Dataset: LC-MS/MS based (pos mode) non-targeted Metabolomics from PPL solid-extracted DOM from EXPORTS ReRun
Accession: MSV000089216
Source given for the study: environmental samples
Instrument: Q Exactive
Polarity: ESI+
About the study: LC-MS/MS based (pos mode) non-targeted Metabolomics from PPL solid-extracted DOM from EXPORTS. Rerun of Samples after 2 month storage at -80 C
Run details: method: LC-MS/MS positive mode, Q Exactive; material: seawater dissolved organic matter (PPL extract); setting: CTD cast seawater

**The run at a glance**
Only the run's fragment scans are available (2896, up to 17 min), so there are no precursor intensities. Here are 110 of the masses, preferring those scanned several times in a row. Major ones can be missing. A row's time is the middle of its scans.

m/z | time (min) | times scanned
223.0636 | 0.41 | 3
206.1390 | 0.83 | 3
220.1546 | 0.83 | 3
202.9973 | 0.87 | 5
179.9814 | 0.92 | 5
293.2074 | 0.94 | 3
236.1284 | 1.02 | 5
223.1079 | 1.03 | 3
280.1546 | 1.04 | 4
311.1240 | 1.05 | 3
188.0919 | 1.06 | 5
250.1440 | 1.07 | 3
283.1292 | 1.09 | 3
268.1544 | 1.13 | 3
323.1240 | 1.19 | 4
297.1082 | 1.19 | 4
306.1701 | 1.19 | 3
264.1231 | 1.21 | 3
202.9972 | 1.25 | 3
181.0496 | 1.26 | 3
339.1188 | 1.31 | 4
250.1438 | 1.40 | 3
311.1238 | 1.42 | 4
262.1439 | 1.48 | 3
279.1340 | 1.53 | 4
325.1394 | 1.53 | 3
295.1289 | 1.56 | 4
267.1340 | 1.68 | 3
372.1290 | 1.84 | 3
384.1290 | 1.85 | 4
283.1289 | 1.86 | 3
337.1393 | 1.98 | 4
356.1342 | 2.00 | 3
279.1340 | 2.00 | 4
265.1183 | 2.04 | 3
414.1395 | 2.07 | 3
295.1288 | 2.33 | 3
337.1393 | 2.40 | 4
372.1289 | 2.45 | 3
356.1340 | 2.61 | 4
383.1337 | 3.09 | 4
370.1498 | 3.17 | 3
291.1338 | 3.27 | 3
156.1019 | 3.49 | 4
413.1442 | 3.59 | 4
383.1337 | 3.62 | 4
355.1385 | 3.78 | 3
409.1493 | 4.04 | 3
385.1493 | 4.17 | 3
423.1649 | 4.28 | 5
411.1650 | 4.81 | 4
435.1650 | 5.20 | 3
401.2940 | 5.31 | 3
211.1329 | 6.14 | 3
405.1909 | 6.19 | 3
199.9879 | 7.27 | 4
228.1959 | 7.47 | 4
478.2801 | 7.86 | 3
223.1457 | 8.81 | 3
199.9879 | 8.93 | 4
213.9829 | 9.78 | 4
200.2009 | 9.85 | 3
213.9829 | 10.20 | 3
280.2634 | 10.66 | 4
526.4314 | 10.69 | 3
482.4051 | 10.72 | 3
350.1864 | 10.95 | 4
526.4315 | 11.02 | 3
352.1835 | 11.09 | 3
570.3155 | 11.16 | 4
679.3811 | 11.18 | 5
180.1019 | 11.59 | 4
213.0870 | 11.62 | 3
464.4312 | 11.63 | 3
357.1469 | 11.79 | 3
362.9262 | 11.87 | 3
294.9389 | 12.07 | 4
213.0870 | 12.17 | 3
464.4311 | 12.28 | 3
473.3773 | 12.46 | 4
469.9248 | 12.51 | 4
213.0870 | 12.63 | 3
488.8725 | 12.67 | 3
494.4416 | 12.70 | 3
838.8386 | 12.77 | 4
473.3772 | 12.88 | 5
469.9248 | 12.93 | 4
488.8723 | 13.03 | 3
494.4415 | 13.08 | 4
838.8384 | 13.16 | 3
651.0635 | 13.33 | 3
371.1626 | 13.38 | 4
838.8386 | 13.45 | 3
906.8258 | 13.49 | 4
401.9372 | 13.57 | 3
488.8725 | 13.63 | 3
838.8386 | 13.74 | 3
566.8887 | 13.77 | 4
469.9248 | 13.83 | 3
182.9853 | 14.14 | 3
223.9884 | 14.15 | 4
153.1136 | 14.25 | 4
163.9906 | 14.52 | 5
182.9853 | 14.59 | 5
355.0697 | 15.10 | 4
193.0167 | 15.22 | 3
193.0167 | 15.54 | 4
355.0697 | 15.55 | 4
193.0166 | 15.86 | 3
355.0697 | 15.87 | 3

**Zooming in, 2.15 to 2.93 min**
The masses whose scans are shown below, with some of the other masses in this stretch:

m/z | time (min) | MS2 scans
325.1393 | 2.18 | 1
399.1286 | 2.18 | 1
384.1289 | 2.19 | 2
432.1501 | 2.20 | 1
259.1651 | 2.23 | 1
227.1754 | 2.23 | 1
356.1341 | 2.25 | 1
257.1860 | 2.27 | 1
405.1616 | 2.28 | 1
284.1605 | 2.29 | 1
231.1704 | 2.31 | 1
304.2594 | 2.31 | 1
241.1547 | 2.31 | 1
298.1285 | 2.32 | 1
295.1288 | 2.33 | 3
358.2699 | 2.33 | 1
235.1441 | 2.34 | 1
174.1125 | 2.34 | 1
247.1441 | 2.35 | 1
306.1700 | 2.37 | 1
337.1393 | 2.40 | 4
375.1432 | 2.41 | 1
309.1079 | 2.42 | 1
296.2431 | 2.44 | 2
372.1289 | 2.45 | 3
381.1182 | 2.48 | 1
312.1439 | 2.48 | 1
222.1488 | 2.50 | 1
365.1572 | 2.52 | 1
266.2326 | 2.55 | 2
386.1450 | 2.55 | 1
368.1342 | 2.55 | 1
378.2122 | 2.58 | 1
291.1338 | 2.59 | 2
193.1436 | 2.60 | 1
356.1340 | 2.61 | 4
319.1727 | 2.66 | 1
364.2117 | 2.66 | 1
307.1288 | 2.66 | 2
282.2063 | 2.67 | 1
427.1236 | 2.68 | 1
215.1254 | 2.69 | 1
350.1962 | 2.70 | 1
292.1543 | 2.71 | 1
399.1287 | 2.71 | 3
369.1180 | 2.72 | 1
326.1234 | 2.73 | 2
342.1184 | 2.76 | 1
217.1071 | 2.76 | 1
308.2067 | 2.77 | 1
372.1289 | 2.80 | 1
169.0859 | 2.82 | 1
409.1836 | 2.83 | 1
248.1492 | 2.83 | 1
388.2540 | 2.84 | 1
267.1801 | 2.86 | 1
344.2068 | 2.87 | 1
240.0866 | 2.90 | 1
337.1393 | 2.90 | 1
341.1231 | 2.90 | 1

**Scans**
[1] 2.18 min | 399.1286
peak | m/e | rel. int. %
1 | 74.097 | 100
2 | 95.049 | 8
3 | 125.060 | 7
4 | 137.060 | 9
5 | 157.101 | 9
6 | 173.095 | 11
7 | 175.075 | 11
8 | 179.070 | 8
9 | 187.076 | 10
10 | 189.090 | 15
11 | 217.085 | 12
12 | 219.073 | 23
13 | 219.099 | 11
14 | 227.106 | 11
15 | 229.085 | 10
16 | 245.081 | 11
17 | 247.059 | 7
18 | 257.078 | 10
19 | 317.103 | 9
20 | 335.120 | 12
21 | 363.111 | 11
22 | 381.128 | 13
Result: Low-mass fragments fit 137.060 C8H9O2+, 125.060 C7H9O2+, 95.049 C6H7O+, 74.097 C4H12N+.

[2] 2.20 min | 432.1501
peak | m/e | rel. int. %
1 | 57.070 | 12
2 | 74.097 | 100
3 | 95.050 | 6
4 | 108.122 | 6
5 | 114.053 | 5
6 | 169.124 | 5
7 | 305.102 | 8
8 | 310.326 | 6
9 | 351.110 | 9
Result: Low-mass fragments fit 95.050 C6H7O+, 74.097 C4H12N+, 57.070 C4H9+.

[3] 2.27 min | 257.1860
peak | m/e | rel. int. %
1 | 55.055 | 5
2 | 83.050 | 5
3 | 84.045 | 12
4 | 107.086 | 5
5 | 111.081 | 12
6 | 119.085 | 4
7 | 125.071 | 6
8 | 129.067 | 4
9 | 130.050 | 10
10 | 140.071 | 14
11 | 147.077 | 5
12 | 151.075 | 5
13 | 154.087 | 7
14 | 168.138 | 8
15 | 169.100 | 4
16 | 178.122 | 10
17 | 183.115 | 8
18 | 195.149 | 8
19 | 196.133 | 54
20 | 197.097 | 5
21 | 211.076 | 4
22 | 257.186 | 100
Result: C13H25N2O3+; most likely C13H24N2O3 as [M+H]+. No structure assigned.
Peak formulas, by exact mass: 55.055 C4H7+ | 83.050 C5H7O+ | 84.045 C4H6NO+ | 107.086 C8H11+ | 111.081 C7H11O+ | 119.085 C9H11+ | 125.071 C6H9N2O+ | 129.067 C5H9N2O2+ | 130.050 C5H8NO3+ | 140.071 C7H10NO2+ | 147.077 C5H11N2O3+ | 154.087 C8H12NO2+ | 168.138 C10H18NO+ | 178.122 C11H16NO+ | 195.149 C11H19N2O+ | 196.133 C11H18NO2+ | 257.186 precursor

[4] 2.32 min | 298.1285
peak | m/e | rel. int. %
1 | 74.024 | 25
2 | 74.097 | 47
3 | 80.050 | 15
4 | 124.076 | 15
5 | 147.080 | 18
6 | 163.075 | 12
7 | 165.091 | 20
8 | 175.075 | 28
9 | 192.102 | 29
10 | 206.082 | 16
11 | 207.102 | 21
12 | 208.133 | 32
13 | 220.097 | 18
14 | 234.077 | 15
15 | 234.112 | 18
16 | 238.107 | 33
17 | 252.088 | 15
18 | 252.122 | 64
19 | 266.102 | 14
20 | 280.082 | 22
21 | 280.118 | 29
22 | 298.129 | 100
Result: C14H20NO6+; most likely C14H19NO6 as [M+H]+. No structure assigned.
Peak formulas, by exact mass: 74.024 C2H4NO2+ | 74.097 C4H12N+ | 80.050 C5H6N+ | 124.076 C7H10NO+ | 147.080 C10H11O+ | 163.075 C10H11O2+ | 165.091 C10H13O2+ | 192.102 C11H14NO2+ | 206.082 C11H12NO3+ | 207.102 C12H15O3+ | 208.133 C12H18NO2+ | 220.097 C12H14NO3+ | 234.077 C12H12NO4+ | 252.088 C12H14NO5+ | 266.102 C13H16NO5+ | 280.118 C14H18NO5+ | 298.129 precursor

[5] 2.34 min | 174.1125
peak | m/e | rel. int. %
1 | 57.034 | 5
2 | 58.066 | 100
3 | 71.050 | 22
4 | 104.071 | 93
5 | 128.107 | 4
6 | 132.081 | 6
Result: C8H16NO3+; most likely C8H15NO3 as [M+H]+. No structure assigned.
Peak formulas, by exact mass: 57.034 C3H5O+ | 58.066 C3H8N+ | 71.050 C4H7O+ | 104.071 C4H10NO2+ | 128.107 C7H14NO+

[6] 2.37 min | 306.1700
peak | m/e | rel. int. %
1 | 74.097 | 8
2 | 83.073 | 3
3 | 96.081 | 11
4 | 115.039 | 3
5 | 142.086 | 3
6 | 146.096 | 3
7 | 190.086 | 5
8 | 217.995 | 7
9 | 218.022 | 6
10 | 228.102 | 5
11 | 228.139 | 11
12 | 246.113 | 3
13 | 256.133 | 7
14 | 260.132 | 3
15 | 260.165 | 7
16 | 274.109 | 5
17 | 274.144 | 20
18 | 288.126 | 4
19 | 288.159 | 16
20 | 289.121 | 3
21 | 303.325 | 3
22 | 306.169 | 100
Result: The ion is C17H24NO4+.
Candidates for C17H23NO4 [M+H]+, with the chance of each: COC1CC=C2CCN3CCCC4(O)COC(=O)C=C4C23C1 0.09 | COC1CC=C2CCN3CCCC4(CO)OC(=O)C=C4C23C1 0.05 | other 0.86
Peak formulas, by exact mass: 74.097 C4H12N+ | 96.081 C6H10N+ | 115.039 C5H7O3+ | 142.086 C7H12NO2+ | 190.086 C11H12NO2+ | 228.102 C14H14NO2+ | 228.139 C15H18NO+ | 246.113 C14H16NO3+ | 260.165 C16H22NO2+ | 274.144 C16H20NO3+ | 288.159 C17H22NO3+ | 306.169 precursor

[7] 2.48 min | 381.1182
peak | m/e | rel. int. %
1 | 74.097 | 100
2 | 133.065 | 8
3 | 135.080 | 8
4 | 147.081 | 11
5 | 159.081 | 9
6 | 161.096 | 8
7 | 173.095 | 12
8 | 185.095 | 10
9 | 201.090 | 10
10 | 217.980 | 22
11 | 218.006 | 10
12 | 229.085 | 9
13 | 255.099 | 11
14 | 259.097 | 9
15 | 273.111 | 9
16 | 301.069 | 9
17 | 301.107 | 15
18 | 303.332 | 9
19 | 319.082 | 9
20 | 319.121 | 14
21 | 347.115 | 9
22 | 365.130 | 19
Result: The ion is C18H21O9+. A better scan would help confirm this. Much of the strong signal is not assigned to this ion.

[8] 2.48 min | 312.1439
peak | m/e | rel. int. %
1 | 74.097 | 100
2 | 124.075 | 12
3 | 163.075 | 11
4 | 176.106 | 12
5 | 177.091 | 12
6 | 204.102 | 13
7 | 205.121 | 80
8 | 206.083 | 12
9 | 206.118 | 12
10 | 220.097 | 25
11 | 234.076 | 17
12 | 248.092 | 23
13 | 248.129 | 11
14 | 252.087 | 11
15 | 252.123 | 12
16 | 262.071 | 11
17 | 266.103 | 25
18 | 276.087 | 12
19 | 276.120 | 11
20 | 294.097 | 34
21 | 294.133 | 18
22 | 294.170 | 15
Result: The ion is C15H22NO6+.
Candidates for C15H21NO6 [M+H]+, with the chance of each: Domoic acid, CC(=CC=CC(C)C(=O)O)C1CNC(C(=O)O)C1CC(=O)O 0.09 | CC(C)CC(NC(Cc1ccc(O)c(O)c1)C(=O)O)C(=O)O 0.06 | O=C(O)CC(C(=O)O)N(C(=O)C1CCCCC1)C(=O)C1CC1 (in silico) 0.03 | other 0.82
Peak formulas, by exact mass: 74.097 C4H12N+ | 124.075 C7H10NO+ | 177.091 C11H13O2+ | 204.102 C12H14NO2+ | 206.083 C11H12NO3+ | 206.118 C12H16NO2+ | 220.097 C12H14NO3+ | 234.076 C12H12NO4+ | 248.092 C13H14NO4+ | 248.129 C14H18NO3+ | 252.087 C12H14NO5+ | 266.103 C13H16NO5+

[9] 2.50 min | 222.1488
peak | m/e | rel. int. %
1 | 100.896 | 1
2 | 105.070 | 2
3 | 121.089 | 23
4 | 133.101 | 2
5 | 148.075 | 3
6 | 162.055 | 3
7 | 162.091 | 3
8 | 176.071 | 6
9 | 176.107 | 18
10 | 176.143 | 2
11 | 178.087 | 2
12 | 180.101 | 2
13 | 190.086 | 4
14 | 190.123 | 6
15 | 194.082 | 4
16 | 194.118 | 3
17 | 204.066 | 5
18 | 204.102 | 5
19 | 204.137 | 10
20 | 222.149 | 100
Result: The ion is C13H20NO2+.
Peak formulas, by exact mass: 105.070 C8H9+ | 121.089 C8H11N+• | 133.101 C10H13+ | 148.075 C9H10NO+ | 176.107 C11H14NO+ | 178.087 C10H12NO2+ | 180.101 C10H14NO2+ | 190.123 C12H16NO+ | 194.118 C11H16NO2+ | 222.149 precursor

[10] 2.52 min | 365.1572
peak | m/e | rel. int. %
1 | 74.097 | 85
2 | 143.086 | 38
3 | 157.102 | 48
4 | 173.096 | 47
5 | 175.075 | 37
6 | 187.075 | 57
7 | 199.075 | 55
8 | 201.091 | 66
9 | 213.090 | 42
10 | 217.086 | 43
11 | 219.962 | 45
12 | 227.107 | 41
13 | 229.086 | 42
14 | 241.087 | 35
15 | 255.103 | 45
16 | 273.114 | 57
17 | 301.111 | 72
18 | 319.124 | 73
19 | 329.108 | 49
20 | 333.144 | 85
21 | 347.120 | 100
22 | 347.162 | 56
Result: Likely calcium adduct ion: CaC17H29N2O2S+.

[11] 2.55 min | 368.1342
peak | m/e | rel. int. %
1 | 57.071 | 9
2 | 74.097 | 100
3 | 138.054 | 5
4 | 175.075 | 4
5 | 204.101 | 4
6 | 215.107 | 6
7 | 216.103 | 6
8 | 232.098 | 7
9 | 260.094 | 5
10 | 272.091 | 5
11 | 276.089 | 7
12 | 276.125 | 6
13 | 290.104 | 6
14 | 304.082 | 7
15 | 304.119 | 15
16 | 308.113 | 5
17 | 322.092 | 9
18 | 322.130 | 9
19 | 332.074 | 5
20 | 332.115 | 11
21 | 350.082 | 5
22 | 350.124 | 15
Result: The ion is C17H22NO8+.
Peak formulas, by exact mass: 57.071 C4H9+ | 74.097 C4H12N+ | 138.054 C7H8NO2+ | 215.107 C14H15O2+ | 216.103 C13H14NO2+ | 232.098 C13H14NO3+ | 276.125 C15H18NO4+ | 290.104 C15H16NO5+ | 304.082 C15H14NO6+ | 304.119 C16H18NO5+ | 308.113 C15H18NO6+ | 322.130 C16H20NO6+ | 350.124 C17H20NO7+

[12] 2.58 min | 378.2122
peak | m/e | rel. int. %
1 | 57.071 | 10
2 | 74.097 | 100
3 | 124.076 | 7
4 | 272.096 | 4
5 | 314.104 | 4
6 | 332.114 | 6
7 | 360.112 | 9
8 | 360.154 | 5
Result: Candidate ion formulas, none certain: C17H32NO8+ 0.66. Low-mass fragments fit 124.076 C7H10NO+, 74.097 C4H12N+.

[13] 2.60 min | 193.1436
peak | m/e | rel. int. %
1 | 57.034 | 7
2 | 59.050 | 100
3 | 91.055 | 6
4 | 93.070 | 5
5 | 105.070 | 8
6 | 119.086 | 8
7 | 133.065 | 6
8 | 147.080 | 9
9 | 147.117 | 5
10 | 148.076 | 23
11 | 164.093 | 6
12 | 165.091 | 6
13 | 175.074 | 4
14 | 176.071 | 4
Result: C9H21O4+; most likely C9H20O4 as [M+H]+. No structure assigned.
Candidates for C9H20O4 [M+H]+, with the chance of each: 2-[2-(2-hydroxypropoxy)propoxy]propan-1-ol, CC(O)COC(C)COC(C)CO 0.33 | 3-[3-(3-hydroxypropoxy)propoxy]propan-1-ol, OCCCOCCCOCCCO 0.07 | other 0.60
Peak formulas, by exact mass: 57.034 C3H5O+ | 59.050 C3H7O+ | 91.055 C7H7+ | 93.070 C7H9+ | 105.070 C8H9+

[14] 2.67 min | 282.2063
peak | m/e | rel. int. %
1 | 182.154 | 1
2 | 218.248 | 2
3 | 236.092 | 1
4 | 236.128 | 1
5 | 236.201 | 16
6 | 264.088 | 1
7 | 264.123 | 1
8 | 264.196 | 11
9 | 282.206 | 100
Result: The ion is C16H28NO3+.
Peak formulas, by exact mass: 182.154 C11H20NO+ | 236.201 C15H26NO+ | 264.196 C16H26NO2+ | 282.206 precursor

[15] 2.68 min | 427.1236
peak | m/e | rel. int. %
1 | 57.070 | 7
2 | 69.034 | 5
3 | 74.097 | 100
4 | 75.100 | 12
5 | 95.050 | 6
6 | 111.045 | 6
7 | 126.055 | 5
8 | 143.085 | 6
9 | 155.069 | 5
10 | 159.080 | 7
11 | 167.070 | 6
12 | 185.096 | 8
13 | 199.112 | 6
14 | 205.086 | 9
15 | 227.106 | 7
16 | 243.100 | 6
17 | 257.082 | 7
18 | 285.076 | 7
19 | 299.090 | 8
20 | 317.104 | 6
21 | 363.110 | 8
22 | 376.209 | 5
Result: Low-mass fragments fit 111.045 C6H7O2+, 95.050 C6H7O+, 74.097 C4H12N+, 57.070 C4H9+.

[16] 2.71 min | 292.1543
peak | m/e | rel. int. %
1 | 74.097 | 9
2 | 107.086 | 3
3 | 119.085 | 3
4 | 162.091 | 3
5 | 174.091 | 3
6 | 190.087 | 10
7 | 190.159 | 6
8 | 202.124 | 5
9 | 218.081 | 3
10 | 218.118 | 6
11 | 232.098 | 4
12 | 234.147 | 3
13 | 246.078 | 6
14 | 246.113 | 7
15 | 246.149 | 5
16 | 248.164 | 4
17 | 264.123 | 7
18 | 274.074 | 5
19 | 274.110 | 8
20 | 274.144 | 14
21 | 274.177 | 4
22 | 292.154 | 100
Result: The ion is C16H22NO4+.
Peak formulas, by exact mass: 74.097 C4H12N+ | 107.086 C8H11+ | 119.085 C9H11+ | 162.091 C10H12NO+ | 174.091 C11H12NO+ | 190.087 C11H12NO2+ | 190.159 C13H20N+ | 202.124 C13H16NO+ | 218.081 C12H12NO3+ | 218.118 C13H16NO2+ | 232.098 C13H14NO3+ | 246.113 C14H16NO3+ | 246.149 C15H20NO2+ | 248.164 C15H22NO2+ | 264.123 C14H18NO4+ | 274.144 C16H20NO3+ | 292.154 precursor

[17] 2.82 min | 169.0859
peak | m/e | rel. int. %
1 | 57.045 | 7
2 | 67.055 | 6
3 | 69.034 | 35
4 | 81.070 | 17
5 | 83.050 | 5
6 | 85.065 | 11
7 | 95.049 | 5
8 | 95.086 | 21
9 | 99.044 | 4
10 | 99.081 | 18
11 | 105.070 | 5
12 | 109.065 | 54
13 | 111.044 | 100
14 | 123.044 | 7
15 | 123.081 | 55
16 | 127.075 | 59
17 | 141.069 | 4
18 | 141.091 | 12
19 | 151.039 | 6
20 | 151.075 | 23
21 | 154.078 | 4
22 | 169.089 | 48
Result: The ion is C9H13O3+.
Candidates for C9H12O3 [M+H]+, with the chance of each: 3-methyl-2-(3-oxobutyl)-2H-furan-5-one, CC(=O)CCC1OC(=O)C=C1C 0.18 | Epoxyoxophorone, CC1(C)CC(=O)C2OC2(C)C1=O 0.04 | 2-(3-oxobutyl)cyclopentane-1,3-dione, CC(=O)CCC1C(=O)CCC1=O 0.03 | CC(=O)CCC1=C(C)COC1=O (in silico) 0.03 | other 0.72
Peak formulas, by exact mass: 67.055 C5H7+ | 69.034 C4H5O+ | 81.070 C6H9+ | 83.050 C5H7O+ | 85.065 C5H9O+ | 95.049 C6H7O+ | 95.086 C7H11+ | 99.044 C5H7O2+ | 99.081 C6H11O+ | 105.070 C8H9+ | 109.065 C7H9O+ | 111.044 C6H7O2+ | 123.044 C7H7O2+ | 123.081 C8H11O+ | 127.075 C7H11O2+ | 141.091 C8H13O2+ | 151.075 C9H11O2+

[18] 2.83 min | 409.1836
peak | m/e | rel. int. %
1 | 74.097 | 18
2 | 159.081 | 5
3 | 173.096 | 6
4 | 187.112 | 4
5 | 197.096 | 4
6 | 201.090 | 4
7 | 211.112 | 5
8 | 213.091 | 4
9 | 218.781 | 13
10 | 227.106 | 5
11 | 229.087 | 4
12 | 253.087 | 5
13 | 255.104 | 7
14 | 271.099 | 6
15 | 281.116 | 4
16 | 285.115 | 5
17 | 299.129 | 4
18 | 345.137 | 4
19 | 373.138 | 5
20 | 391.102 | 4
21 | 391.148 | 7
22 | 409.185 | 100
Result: Low-mass fragments fit 74.097 C4H12N+.

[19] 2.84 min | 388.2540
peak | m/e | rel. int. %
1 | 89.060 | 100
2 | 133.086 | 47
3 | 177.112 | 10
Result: Octaethylene glycol, OCCOCCOCCOCCOCCOCCOCCOCCO; C16H34O9, [M+NH4]+. No standard was run.
Candidates for C16H34O9 [M+NH4]+, with the chance of each: Octaethylene glycol, OCCOCCOCCOCCOCCOCCOCCOCCO 0.91 | other 0.09
Peak formulas, by exact mass: 89.060 C4H9O2+ from *CCOCCO | 133.086 C6H13O3+ from *CCOCCOCCO | 177.112 C8H17O4+ from *CCOCCOCCOCCO

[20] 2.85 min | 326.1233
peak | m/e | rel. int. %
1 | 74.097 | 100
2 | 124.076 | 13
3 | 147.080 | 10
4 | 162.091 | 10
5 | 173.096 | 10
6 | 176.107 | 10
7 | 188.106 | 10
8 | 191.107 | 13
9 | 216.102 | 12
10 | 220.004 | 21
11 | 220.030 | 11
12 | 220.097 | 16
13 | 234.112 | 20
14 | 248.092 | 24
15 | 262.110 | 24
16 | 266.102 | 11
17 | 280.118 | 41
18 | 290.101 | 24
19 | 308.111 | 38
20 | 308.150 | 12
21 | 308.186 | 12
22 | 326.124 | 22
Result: The ion is C15H20NO7+.
Peak formulas, by exact mass: 74.097 C4H12N+ | 124.076 C7H10NO+ | 147.080 C10H11O+ | 162.091 C10H12NO+ | 173.096 C12H13O+ | 176.107 C11H14NO+ | 191.107 C12H15O2+ | 216.102 C13H14NO2+ | 220.097 C12H14NO3+ | 234.112 C13H16NO3+ | 248.092 C13H14NO4+ | 280.118 C14H18NO5+ | 326.124 precursor

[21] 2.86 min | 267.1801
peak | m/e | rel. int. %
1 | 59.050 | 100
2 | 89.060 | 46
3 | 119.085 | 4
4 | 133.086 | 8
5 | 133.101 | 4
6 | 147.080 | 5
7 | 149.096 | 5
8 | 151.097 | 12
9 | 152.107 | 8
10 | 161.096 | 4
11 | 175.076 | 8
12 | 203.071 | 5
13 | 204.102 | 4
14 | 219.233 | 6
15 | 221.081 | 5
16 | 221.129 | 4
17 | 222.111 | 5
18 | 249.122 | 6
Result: C12H27O6+; most likely C12H26O6 as [M+H]+. No structure assigned.
Peak formulas, by exact mass: 59.050 C3H7O+ | 89.060 C4H9O2+ | 119.085 C9H11+ | 133.086 C6H13O3+ | 133.101 C10H13+ | 149.096 C10H13O+ | 151.097 C6H15O4+

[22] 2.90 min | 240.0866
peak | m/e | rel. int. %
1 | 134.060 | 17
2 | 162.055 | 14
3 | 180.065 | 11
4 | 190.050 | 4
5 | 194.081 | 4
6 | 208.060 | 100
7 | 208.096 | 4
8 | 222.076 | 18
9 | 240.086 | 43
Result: C11H14NO5+; most likely C11H13NO5 as [M+H]+. No structure assigned.
Peak formulas, by exact mass: 134.060 C8H8NO+ | 162.055 C9H8NO2+ | 180.065 C9H10NO3+ | 190.050 C10H8NO3+ | 194.081 C10H12NO3+ | 208.060 C10H10NO4+ | 222.076 C11H12NO4+ | 240.086 precursor

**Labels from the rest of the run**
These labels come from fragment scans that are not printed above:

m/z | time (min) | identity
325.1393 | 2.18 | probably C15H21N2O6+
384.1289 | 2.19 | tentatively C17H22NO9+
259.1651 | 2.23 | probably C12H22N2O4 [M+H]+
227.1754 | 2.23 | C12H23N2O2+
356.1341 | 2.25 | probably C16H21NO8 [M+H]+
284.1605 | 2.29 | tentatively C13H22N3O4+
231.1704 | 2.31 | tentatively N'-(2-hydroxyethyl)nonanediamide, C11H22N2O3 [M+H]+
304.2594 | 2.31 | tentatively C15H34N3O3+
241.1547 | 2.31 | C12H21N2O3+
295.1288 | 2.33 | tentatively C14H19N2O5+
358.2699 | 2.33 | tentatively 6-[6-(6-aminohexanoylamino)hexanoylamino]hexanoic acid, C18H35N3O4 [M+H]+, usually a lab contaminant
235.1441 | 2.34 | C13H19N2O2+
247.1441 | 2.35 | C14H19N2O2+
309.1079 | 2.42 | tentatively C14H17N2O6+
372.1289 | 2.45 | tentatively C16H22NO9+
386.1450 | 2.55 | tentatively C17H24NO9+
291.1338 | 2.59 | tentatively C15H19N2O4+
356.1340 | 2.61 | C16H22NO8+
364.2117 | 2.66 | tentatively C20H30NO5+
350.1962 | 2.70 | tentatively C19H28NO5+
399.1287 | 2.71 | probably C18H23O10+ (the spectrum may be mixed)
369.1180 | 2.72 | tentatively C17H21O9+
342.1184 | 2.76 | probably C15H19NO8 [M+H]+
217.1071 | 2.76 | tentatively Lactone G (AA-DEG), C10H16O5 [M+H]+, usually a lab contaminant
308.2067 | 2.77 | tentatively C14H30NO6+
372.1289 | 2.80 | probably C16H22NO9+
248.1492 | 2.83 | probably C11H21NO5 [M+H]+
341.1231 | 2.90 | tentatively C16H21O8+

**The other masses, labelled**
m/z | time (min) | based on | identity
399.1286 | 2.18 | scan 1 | unassigned
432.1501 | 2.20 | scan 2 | unassigned
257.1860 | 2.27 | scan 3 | probably C13H24N2O3 [M+H]+
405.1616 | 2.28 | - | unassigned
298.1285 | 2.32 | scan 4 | probably C14H19NO6 [M+H]+
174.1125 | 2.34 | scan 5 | probably C8H15NO3 [M+H]+
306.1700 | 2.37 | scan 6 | C17H24NO4+
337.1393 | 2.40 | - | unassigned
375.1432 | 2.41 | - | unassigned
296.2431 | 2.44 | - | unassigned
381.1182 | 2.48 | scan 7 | probably C18H21O9+ (the spectrum may be mixed)
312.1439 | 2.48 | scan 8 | C15H22NO6+
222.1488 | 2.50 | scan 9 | C13H20NO2+
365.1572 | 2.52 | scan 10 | probably a calcium adduct ion
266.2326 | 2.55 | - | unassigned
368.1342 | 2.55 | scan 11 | C17H22NO8+
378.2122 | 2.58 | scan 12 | unassigned
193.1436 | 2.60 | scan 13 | probably C9H20O4 [M+H]+
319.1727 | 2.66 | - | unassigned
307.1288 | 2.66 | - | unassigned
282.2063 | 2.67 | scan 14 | C16H28NO3+
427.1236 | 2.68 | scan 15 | unassigned
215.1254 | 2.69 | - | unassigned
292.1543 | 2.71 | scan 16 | C16H22NO4+
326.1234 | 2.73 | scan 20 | C15H20NO7+
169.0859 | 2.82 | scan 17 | C9H13O3+
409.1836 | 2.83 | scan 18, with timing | probably [M+K]+ of the molecule that gives 388.2540 (Octaethylene glycol), usually a lab contaminant
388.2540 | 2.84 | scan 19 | Octaethylene glycol, C16H34O9 [M+NH4]+, usually a lab contaminant
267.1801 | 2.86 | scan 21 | probably C12H26O6 [M+H]+
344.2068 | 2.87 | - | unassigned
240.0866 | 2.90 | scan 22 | probably C11H13NO5 [M+H]+
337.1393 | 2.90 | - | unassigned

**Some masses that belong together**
- At 2.84 min, 2 masses probably come from one molecule, Octaethylene glycol (C16H34O9), usually a lab contaminant: 388.2540 [M+NH4]+ and 409.1836 [M+K]+.